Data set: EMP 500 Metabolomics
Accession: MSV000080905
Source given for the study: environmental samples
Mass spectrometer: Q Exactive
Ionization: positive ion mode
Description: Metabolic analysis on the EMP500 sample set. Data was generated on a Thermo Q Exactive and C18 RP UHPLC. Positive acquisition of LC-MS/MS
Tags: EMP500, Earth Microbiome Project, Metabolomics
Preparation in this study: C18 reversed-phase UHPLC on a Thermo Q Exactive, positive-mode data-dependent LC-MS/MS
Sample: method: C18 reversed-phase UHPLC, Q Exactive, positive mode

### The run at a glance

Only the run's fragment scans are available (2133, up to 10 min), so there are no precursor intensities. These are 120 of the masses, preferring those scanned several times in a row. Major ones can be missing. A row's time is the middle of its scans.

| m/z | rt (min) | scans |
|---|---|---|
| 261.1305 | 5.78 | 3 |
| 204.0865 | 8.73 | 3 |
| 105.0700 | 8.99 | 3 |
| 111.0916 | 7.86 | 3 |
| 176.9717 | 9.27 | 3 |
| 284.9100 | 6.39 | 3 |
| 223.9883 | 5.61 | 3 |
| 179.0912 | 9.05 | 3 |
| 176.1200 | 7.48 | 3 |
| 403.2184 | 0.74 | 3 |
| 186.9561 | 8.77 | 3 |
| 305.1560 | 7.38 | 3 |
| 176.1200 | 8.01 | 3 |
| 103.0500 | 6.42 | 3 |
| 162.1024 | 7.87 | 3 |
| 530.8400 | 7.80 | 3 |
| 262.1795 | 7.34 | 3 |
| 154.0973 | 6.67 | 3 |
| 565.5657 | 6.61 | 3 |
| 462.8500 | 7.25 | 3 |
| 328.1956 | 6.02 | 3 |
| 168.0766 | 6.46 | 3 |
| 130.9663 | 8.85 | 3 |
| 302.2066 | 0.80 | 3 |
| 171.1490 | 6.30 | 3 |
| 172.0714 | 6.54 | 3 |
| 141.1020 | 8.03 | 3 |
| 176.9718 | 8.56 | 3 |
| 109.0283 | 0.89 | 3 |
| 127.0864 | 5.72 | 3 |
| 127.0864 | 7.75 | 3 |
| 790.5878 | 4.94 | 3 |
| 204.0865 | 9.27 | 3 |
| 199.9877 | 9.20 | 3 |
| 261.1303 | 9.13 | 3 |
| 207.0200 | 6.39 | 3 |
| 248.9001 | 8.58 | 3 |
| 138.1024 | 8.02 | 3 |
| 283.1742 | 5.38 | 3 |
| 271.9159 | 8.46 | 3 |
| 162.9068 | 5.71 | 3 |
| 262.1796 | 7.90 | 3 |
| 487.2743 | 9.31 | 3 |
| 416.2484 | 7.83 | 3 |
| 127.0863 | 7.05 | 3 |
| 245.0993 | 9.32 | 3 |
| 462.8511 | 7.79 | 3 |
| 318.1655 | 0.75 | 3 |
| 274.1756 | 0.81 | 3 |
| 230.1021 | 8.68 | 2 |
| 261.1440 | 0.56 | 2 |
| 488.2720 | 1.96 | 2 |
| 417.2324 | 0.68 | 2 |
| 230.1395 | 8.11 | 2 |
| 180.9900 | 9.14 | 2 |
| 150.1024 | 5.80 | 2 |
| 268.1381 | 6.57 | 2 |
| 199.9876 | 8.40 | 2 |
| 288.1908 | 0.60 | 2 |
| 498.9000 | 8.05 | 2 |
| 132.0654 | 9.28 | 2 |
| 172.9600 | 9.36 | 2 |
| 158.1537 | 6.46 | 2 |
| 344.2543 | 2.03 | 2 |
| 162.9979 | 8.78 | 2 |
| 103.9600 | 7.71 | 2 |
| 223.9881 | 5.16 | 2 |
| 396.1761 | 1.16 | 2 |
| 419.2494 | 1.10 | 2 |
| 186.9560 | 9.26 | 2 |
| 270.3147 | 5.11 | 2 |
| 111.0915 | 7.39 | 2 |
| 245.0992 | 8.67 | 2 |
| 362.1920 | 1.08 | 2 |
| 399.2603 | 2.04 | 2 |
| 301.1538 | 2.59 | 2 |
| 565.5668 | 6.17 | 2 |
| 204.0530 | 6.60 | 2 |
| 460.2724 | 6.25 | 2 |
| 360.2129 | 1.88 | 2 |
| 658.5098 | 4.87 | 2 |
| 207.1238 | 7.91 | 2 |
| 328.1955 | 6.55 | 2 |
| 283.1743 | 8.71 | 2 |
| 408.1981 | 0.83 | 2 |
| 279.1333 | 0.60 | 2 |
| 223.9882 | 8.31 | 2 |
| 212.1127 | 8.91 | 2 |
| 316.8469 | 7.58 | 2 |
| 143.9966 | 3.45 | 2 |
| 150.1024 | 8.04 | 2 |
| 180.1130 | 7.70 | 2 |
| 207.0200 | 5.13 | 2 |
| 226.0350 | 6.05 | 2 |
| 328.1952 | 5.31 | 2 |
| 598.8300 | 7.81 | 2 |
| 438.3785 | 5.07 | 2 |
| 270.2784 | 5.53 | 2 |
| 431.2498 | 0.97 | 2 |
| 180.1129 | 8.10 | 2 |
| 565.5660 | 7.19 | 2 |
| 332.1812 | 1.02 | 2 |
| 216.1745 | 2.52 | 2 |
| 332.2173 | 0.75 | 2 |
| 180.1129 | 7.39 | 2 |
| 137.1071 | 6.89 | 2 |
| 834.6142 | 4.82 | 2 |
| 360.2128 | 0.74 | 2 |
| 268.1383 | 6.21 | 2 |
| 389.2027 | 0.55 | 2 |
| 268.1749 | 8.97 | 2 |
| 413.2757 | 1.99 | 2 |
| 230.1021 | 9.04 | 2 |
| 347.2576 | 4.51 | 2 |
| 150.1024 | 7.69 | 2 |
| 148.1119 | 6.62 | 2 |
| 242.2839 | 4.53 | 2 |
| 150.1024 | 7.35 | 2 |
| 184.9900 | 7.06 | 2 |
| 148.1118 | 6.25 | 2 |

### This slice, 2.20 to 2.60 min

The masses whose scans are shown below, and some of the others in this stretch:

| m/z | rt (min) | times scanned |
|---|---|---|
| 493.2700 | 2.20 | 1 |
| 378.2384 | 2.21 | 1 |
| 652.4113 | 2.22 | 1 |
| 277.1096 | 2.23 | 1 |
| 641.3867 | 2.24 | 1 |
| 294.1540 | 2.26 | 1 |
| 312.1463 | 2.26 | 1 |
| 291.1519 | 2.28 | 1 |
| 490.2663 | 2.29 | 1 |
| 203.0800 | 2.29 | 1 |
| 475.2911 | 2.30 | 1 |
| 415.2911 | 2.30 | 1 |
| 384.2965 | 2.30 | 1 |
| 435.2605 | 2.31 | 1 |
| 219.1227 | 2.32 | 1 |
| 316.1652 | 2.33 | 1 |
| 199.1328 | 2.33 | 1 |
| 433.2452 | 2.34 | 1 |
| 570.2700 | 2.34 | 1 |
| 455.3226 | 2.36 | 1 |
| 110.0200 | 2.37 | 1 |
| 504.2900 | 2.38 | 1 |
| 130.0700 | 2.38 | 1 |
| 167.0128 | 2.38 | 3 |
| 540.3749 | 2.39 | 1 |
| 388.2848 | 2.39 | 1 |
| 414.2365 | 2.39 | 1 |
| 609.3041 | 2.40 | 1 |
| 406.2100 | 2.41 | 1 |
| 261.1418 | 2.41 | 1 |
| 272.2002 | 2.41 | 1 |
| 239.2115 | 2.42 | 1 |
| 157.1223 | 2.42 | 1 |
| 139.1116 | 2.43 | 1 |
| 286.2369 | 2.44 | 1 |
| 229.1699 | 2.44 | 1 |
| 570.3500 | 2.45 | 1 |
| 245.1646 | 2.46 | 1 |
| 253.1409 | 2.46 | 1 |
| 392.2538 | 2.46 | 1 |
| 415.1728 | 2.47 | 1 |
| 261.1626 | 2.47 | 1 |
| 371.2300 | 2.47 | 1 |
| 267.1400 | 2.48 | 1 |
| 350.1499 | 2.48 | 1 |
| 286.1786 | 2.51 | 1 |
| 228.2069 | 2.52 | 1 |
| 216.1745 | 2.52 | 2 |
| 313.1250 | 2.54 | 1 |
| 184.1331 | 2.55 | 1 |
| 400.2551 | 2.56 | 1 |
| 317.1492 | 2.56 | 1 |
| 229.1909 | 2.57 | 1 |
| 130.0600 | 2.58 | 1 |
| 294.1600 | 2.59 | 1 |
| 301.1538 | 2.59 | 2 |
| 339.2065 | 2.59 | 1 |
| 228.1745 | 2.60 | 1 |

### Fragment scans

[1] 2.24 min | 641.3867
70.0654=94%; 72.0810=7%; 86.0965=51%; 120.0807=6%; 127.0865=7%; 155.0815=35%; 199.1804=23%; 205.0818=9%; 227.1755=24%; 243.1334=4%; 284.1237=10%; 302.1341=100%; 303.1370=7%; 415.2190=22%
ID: Likely formula C30H52N6O9 ([M+H]+, ion C30H53N6O9+).
Annotated peaks:
  m/z 415.2190 C18H31N4O7+
  m/z 302.1341 C12H20N3O6+
  m/z 284.1237 C12H18N3O5+
  m/z 243.1334 C11H19N2O4+
  m/z 227.1755 C12H23N2O2+
  m/z 205.0818 C7H13N2O5+
  m/z 199.1804 C11H23N2O+
  m/z 155.0815 C7H11N2O2+
  m/z 127.0865 C6H11N2O+
  m/z 120.0807 C8H10N+
  m/z 86.0965 C5H12N+
  m/z 72.0810 C4H10N+
  m/z 70.0654 C4H8N+

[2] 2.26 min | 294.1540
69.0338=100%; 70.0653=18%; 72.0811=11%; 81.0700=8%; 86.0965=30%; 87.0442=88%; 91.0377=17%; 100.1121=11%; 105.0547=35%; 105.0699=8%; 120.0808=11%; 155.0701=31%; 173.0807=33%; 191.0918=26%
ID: The ion is C12H24NO7+.
Annotated peaks:
  m/z 191.0918 C8H15O5+
  m/z 173.0807 C8H13O4+
  m/z 155.0701 C8H11O3+
  m/z 105.0699 C8H9+
  m/z 105.0547 C4H9O3+
  m/z 87.0442 C4H7O2+
  m/z 81.0700 C6H9+
  m/z 69.0338 C4H5O+

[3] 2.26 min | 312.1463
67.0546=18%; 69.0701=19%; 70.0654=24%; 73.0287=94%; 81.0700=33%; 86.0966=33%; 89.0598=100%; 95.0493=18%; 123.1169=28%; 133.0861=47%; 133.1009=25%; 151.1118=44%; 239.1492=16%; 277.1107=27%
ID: Neutral losses: H2O + NH3 to 277.1107. Small ions: 151.1118 C10H15O+, 133.1009 C10H13+, 133.0861 C6H13O3+, 123.1169 C9H15+, 95.0493 C6H7O+, 89.0598 C4H9O2+, 86.0966 C5H12N+, 81.0700 C6H9+, 73.0287 C3H5O2+, 70.0654 C4H8N+, 69.0701 C5H9+, 67.0546 C5H7+. Tentative formulas, best first: C12H26NO6S+, score 0.28.

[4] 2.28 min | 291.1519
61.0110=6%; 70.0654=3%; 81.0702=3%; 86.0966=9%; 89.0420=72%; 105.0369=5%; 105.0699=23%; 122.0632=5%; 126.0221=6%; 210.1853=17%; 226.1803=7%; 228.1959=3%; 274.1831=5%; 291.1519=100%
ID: Small ions: 105.0699 C8H9+, 86.0966 C5H12N+. Tentative formulas, best first: C16H23N2OS+, score 0.17.

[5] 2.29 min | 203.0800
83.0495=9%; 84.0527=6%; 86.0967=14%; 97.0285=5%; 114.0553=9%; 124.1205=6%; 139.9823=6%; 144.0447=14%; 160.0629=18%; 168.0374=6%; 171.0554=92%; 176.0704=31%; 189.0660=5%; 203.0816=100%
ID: Neutral losses: HCN to 176.0704. Small ions: 114.0553 C5H8NO2+, 97.0285 C5H5O2+, 83.0495 C5H7O+.

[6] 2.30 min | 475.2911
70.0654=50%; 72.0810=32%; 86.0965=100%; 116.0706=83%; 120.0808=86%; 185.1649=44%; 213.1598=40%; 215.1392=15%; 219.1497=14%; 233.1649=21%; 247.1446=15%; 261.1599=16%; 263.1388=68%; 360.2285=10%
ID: Likely formula C25H38N4O5 ([M+H]+, ion C25H39N4O5+).
Annotated peaks:
  m/z 360.2285 C20H30N3O3+
  m/z 263.1388 C14H19N2O3+
  m/z 261.1599 C15H21N2O2+
  m/z 247.1446 C14H19N2O2+
  m/z 233.1649 C14H21N2O+
  m/z 219.1497 C13H19N2O+
  m/z 215.1392 C10H19N2O3+
  m/z 213.1598 C11H21N2O2+
  m/z 185.1649 C10H21N2O+
  m/z 120.0808 C8H10N+
  m/z 116.0706 C5H10NO2+
  m/z 86.0965 C5H12N+
  m/z 72.0810 C4H10N+
  m/z 70.0654 C4H8N+

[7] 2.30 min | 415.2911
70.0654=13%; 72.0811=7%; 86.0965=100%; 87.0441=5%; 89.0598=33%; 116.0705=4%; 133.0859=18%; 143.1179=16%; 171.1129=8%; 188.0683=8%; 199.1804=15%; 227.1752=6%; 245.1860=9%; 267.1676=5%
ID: Likely formula C20H38N4O5 ([M+H]+, ion C20H39N4O5+).
Annotated peaks:
  m/z 267.1676 C9H23N4O5+
  m/z 245.1860 C12H25N2O3+
  m/z 227.1752 C12H23N2O2+
  m/z 199.1804 C11H23N2O+
  m/z 171.1129 C8H15N2O2+
  m/z 143.1179 C7H15N2O+
  m/z 87.0441 C4H7O2+
  m/z 86.0965 C5H12N+
  m/z 72.0811 C4H10N+
  m/z 70.0654 C4H8N+

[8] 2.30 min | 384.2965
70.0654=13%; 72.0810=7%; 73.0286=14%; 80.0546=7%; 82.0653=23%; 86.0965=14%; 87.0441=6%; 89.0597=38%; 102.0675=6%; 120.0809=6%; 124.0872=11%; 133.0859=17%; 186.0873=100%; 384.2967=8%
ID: Small ions: 120.0809 C8H10N+, 89.0597 C4H9O2+, 87.0441 C4H7O2+, 86.0965 C5H12N+, 82.0653 C5H8N+, 73.0286 C3H5O2+, 72.0810 C4H10N+, 70.0654 C4H8N+.

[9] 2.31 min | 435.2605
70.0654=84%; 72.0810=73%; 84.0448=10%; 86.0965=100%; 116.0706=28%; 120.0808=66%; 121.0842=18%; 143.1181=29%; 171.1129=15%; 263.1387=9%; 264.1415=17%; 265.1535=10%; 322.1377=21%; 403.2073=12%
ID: Likely formula C22H34N4O5 ([M+H]+, ion C22H35N4O5+). Likely class: Polypeptides.
Annotated peaks:
  m/z 265.1535 C14H21N2O3+
  m/z 263.1387 C14H19N2O3+
  m/z 171.1129 C8H15N2O2+
  m/z 143.1181 C7H15N2O+
  m/z 120.0808 C8H10N+
  m/z 116.0706 C5H10NO2+
  m/z 86.0965 C5H12N+
  m/z 84.0448 C4H6NO+
  m/z 72.0810 C4H10N+
  m/z 70.0654 C4H8N+

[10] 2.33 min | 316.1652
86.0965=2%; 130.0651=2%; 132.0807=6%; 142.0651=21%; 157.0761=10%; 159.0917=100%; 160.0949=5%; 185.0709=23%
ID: Ion formula probably C17H22N3O3+.
Annotated peaks:
  m/z 185.0709 C11H9N2O+
  m/z 159.0917 C10H11N2+
  m/z 157.0761 C10H9N2+
  m/z 142.0651 C10H8N+
  m/z 132.0807 C9H10N+

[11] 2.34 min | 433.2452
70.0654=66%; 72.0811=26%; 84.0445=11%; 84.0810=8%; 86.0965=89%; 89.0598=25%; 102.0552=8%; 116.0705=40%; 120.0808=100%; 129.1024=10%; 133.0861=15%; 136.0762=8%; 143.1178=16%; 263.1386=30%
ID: Likely formula C22H32N4O5 ([M+H]+, ion C22H33N4O5+). Likely class: Polypeptides.
Annotated peaks:
  m/z 263.1386 C14H19N2O3+
  m/z 143.1178 C7H15N2O+
  m/z 136.0762 C8H10NO+
  m/z 129.1024 C6H13N2O+
  m/z 120.0808 C8H10N+
  m/z 116.0705 C5H10NO2+
  m/z 102.0552 C4H8NO2+
  m/z 86.0965 C5H12N+
  m/z 84.0810 C5H10N+
  m/z 84.0445 C4H6NO+
  m/z 72.0811 C4H10N+
  m/z 70.0654 C4H8N+
Candidates for C22H32N4O5 [M+H]+, with the chance of each:
  0.14 CC(N)C(=O)NC(C(=O)NC(Cc1ccccc1)C(=O)N1CCCC1C(=O)O)C(C)C (in silico)
  0.86 not listed

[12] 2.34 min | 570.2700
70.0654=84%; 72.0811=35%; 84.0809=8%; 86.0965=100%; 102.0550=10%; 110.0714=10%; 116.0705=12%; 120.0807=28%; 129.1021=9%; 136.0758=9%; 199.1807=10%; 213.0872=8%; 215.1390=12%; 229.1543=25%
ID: Small ions: 136.0758 C8H10NO+, 120.0807 C8H10N+, 116.0705 C5H10NO2+, 102.0550 C4H8NO2+, 86.0965 C5H12N+, 84.0809 C5H10N+, 72.0811 C4H10N+, 70.0654 C4H8N+.

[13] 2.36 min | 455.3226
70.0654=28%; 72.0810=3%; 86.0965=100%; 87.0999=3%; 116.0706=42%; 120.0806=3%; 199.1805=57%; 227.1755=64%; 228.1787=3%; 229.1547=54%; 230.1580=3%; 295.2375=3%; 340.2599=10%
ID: Likely formula C23H42N4O5 ([M+H]+, ion C23H43N4O5+).
Annotated peaks:
  m/z 340.2599 C18H34N3O3+
  m/z 229.1547 C11H21N2O3+
  m/z 227.1755 C12H23N2O2+
  m/z 199.1805 C11H23N2O+
  m/z 116.0706 C5H10NO2+
  m/z 86.0965 C5H12N+
  m/z 70.0654 C4H8N+

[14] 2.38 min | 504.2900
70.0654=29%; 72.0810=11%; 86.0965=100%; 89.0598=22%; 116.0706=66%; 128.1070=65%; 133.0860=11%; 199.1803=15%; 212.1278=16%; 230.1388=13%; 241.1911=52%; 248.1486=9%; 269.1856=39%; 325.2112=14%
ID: Likely formula C23H41N3O9 ([M+H]+, ion C23H42N3O9+).
Annotated peaks:
  m/z 325.2112 C17H29N2O4+
  m/z 269.1856 C14H25N2O3+
  m/z 248.1486 C11H22NO5+
  m/z 241.1911 C13H25N2O2+
  m/z 230.1388 C11H20NO4+
  m/z 212.1278 C11H18NO3+
  m/z 199.1803 C11H23N2O+
  m/z 133.0860 C6H13O3+
  m/z 128.1070 C7H14NO+
  m/z 116.0706 C5H10NO2+
  m/z 89.0598 C4H9O2+
  m/z 86.0965 C5H12N+
  m/z 72.0810 C4H10N+
  m/z 70.0654 C4H8N+

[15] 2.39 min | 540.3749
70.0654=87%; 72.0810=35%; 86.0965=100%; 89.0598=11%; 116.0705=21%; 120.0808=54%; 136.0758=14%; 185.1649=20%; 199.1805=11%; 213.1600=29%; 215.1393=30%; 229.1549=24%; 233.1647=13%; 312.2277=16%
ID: Likely formula C27H49N5O6 ([M+H]+, ion C27H50N5O6+).
Annotated peaks:
  m/z 312.2277 C16H30N3O3+
  m/z 233.1647 C14H21N2O+
  m/z 229.1549 C11H21N2O3+
  m/z 215.1393 C10H19N2O3+
  m/z 213.1600 C11H21N2O2+
  m/z 199.1805 C11H23N2O+
  m/z 185.1649 C10H21N2O+
  m/z 136.0758 C8H10NO+
  m/z 120.0808 C8H10N+
  m/z 116.0705 C5H10NO2+
  m/z 86.0965 C5H12N+
  m/z 72.0810 C4H10N+
  m/z 70.0654 C4H8N+

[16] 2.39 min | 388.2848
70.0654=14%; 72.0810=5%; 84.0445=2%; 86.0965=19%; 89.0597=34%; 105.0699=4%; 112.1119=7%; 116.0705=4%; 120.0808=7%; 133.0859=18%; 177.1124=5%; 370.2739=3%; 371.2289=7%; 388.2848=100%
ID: The ion is C24H38NO3+.
Annotated peaks:
  m/z 388.2848 C24H38NO3+ precursor
  m/z 370.2739 C24H36NO2+
  m/z 120.0808 C8H10N+
  m/z 116.0705 C5H10NO2+
  m/z 112.1119 C7H14N+
  m/z 105.0699 C8H9+
  m/z 86.0965 C5H12N+
  m/z 84.0445 C4H6NO+
  m/z 72.0810 C4H10N+
  m/z 70.0654 C4H8N+

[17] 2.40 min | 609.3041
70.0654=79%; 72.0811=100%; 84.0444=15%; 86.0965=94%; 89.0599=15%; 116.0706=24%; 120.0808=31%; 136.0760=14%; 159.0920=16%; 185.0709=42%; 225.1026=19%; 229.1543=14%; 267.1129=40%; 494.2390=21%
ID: Small ions: 159.0920 C10H11N2+, 136.0760 C8H10NO+, 120.0808 C8H10N+, 116.0706 C5H10NO2+, 89.0599 C4H9O2+, 86.0965 C5H12N+, 84.0444 C4H6NO+, 72.0811 C4H10N+, 70.0654 C4H8N+.

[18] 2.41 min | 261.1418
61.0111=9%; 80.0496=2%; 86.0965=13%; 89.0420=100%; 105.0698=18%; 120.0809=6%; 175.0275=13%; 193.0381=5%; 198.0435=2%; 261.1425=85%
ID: Likely formula C15H20N2S ([M+H]+, ion C15H21N2S+).
Annotated peaks:
  m/z 261.1425 C15H21N2S+ precursor
  m/z 120.0809 C8H10N+
  m/z 105.0698 C8H9+
  m/z 89.0420 C4H9S+
  m/z 86.0965 C5H12N+
  m/z 61.0111 C2H5S+

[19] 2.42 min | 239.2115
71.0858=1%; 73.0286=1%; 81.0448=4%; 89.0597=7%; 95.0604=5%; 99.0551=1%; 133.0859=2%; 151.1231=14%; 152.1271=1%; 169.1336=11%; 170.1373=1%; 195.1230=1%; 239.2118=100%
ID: Likely formula C14H26N2O ([M+H]+, ion C14H27N2O+).
Annotated peaks:
  m/z 239.2118 C14H27N2O+ precursor
  m/z 169.1336 C9H17N2O+
  m/z 151.1231 C9H15N2+
  m/z 99.0551 C4H7N2O+
  m/z 95.0604 C5H7N2+
  m/z 81.0448 C4H5N2+
  m/z 71.0858 C5H11+
Candidates for C14H26N2O [M+H]+, with the chance of each:
  0.09 3,3-dimethyl-1-(1-pentan-3-ylpyrazol-3-yl)butan-2-ol, CCC(CC)n1ccc(CC(O)C(C)(C)C)n1
  0.07 3-methyl-1-(1-pentan-3-ylpyrazol-3-yl)pentan-2-ol, CCC(C)C(O)Cc1ccn(C(CC)CC)n1
  0.05 1-(1-pentan-3-ylpyrazol-3-yl)hexan-2-ol, CCCCC(O)Cc1ccn(C(CC)CC)n1
  0.04 4-methyl-5-(1-pentan-3-ylpyrazol-3-yl)pentan-2-ol, CCC(CC)n1ccc(CC(C)CC(C)O)n1
  0.04 3-[(1-pentan-3-ylpyrazol-3-yl)methyl]pentan-2-ol, CCC(Cc1ccn(C(CC)CC)n1)C(C)O
  0.71 not listed

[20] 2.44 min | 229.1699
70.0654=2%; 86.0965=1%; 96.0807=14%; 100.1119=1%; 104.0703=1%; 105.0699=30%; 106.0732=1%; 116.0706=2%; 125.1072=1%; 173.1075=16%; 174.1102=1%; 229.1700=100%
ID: The ion is C15H21N2+.
Annotated peaks:
  m/z 229.1700 C15H21N2+ precursor
  m/z 173.1075 C11H13N2+
  m/z 125.1072 C7H13N2+
  m/z 105.0699 C8H9+
  m/z 96.0807 C6H10N+
  m/z 86.0965 C5H12N+
  m/z 70.0654 C4H8N+
Candidates for C15H21N2 [M]+, with the chance of each:
  0.35 1-butyl-3-(2-phenylethyl)imidazol-1-ium, CCCC[n+]1ccn(CCc2ccccc2)c1
  0.65 not listed

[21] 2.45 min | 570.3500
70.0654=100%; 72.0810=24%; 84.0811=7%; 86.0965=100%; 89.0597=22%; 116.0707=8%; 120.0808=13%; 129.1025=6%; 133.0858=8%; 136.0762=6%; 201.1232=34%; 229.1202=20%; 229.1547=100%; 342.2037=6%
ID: Likely formula C27H47N5O8 ([M+H]+, ion C27H48N5O8+). Likely class: Polypeptides.
Annotated peaks:
  m/z 229.1547 C11H21N2O3+
  m/z 229.1202 C13H15N3O+•
  m/z 201.1232 C9H17N2O3+
  m/z 136.0762 C8H10NO+
  m/z 129.1025 C6H13N2O+
  m/z 120.0808 C8H10N+
  m/z 116.0707 C5H10NO2+
  m/z 86.0965 C5H12N+
  m/z 84.0811 C5H10N+
  m/z 72.0810 C4H10N+
  m/z 70.0654 C4H8N+

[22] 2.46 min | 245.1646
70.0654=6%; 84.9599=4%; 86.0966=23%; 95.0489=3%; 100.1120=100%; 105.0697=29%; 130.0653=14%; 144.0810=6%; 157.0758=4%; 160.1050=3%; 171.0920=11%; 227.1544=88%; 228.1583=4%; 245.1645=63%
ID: Likely formula C15H20N2O ([M+H]+, ion C15H21N2O+).
Annotated peaks:
  m/z 245.1645 C15H21N2O+ precursor
  m/z 227.1544 C15H19N2+
  m/z 171.0920 C11H11N2+
  m/z 157.0758 C10H9N2+
  m/z 144.0810 C10H10N+
  m/z 130.0653 C9H8N+
  m/z 105.0697 C8H9+
  m/z 100.1120 C6H14N+
  m/z 86.0966 C5H12N+
  m/z 70.0654 C4H8N+
Candidates for C15H20N2O [M+H]+, with the chance of each:
  0.50 1-(1H-indol-3-yl)-2-(3-methylbutylamino)ethanone, CC(C)CCNCC(=O)c1c[nH]c2ccccc12
  0.19 1-(1H-indol-3-yl)-2-(pentylamino)ethanone, CCCCCNCC(=O)c1c[nH]c2ccccc12
  0.31 not listed

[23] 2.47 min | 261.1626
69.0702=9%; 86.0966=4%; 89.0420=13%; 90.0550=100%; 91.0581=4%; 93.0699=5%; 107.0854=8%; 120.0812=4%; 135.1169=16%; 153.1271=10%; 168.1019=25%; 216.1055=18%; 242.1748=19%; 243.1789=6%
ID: Neutral losses: C2H7N to 216.1055. Small ions: 135.1169 C10H15+, 107.0854 C8H11+, 90.0550 C3H8NO2+, 69.0702 C5H9+. Tentative formulas, best first: C12H25N2O2S+, score 0.49.

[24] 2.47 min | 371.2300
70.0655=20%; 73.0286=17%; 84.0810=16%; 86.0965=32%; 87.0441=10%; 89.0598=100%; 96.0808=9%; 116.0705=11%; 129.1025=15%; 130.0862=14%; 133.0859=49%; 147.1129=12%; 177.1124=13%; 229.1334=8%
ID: Small ions: 147.1129 C6H15N2O2+, 133.0859 C6H13O3+, 130.0862 C6H12NO2+, 129.1025 C6H13N2O+, 116.0705 C5H10NO2+, 96.0808 C6H10N+, 89.0598 C4H9O2+, 87.0441 C4H7O2+, 86.0965 C5H12N+, 84.0810 C5H10N+, 73.0286 C3H5O2+, 70.0655 C4H8N+.

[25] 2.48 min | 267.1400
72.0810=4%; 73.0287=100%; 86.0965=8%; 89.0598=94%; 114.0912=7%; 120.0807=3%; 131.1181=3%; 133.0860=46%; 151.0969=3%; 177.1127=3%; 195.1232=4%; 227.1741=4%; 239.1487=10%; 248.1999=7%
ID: Small ions: 89.0598 C4H9O2+, 73.0287 C3H5O2+.

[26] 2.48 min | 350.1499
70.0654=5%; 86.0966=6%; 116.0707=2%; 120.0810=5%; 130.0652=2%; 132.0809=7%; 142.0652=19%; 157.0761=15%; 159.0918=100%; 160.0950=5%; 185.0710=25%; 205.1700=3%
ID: Tentative formulas, best first: C20H20N3O3+, score 0.69. The first would be C20H19N3O3 as [M+H]+. Under C20H20N3O3+: assigned ions: 185.0710 C11H9N2O+, 159.0918 C10H11N2+, 157.0761 C10H9N2+, 142.0652 C10H8N+, 132.0809 C9H10N+, 120.0810 C8H10N+, 86.0966 C5H12N+, 70.0654 C4H8N+.

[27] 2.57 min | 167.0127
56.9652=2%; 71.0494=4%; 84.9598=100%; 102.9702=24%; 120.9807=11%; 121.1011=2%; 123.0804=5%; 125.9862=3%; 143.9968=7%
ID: Reads as inorganic or metal-containing ion.

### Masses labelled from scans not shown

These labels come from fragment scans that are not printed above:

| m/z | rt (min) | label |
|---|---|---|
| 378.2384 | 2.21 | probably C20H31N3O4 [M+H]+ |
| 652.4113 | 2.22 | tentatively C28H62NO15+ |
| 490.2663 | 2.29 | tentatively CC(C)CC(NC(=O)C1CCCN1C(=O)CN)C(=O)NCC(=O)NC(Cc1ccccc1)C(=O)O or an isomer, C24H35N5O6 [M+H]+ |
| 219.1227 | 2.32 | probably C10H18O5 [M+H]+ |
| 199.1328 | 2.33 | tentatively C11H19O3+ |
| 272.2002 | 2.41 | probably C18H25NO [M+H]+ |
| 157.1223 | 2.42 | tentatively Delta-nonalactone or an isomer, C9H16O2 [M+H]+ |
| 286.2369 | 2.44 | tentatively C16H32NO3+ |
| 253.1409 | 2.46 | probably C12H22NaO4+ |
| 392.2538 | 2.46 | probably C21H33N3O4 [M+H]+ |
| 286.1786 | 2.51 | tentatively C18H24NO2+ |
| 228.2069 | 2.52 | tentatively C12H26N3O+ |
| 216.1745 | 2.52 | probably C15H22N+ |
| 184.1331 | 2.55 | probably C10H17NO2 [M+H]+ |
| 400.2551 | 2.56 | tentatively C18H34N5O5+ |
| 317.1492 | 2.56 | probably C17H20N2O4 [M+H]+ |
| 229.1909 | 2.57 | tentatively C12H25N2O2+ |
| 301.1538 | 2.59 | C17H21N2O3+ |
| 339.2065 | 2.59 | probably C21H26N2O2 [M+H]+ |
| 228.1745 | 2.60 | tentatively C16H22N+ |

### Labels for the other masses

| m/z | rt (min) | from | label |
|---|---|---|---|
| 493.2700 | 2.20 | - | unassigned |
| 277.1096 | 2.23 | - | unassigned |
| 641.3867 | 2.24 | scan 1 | probably C30H52N6O9 [M+H]+ |
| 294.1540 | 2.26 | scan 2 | C12H24NO7+ |
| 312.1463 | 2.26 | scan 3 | unassigned |
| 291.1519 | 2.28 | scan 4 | unassigned |
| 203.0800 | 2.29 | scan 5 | unassigned |
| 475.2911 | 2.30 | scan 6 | probably C25H38N4O5 [M+H]+ |
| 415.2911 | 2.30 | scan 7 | probably C20H38N4O5 [M+H]+ |
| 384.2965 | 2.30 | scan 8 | unassigned |
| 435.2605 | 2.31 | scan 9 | probably C22H34N4O5 [M+H]+ |
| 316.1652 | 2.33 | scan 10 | tentatively C17H22N3O3+ |
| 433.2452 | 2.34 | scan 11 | probably C22H32N4O5 [M+H]+ |
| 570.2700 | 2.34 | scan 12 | unassigned |
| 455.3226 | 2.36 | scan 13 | probably C23H42N4O5 [M+H]+ |
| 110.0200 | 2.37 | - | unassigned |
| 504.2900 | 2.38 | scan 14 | probably C23H41N3O9 [M+H]+ |
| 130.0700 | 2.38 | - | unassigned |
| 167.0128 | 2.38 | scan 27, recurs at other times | probably an inorganic or metal-containing ion (perhaps background, or a peak's tail) |
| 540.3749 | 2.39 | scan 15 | probably C27H49N5O6 [M+H]+ |
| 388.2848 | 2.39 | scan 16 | C24H38NO3+ |
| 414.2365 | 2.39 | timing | probably [M+Na]+ of the molecule that gives 392.2538 (C21H33N3O4) |
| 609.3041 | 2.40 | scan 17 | unassigned |
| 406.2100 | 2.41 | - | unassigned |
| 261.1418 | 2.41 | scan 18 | probably C15H20N2S [M+H]+ |
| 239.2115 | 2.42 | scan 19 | probably C14H26N2O [M+H]+ |
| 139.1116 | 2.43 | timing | probably [M+H-H2O]+ of the molecule that gives 157.1223 (tentatively Delta-nonalactone or an isomer) |
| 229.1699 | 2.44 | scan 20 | C15H21N2+ |
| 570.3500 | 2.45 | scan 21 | probably C27H47N5O8 [M+H]+ |
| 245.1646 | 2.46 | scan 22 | probably C15H20N2O [M+H]+ |
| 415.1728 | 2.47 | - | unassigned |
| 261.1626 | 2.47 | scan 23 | unassigned |
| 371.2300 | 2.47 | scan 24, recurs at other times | unassigned (perhaps background, or a peak's tail) |
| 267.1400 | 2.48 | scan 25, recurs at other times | unassigned (perhaps background, or a peak's tail) |
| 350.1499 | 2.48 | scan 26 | unassigned |
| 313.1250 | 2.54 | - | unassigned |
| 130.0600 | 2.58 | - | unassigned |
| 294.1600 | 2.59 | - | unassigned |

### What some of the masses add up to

- At 2.42 min, 2 masses probably come from one molecule, tentatively Delta-nonalactone or an isomer (C9H16O2): 157.1223 [M+H]+ and 139.1116 [M+H-H2O]+.
- At 2.46 min, 2 masses probably come from one molecule, C21H33N3O4: 392.2538 [M+H]+ and 414.2365 [M+Na]+.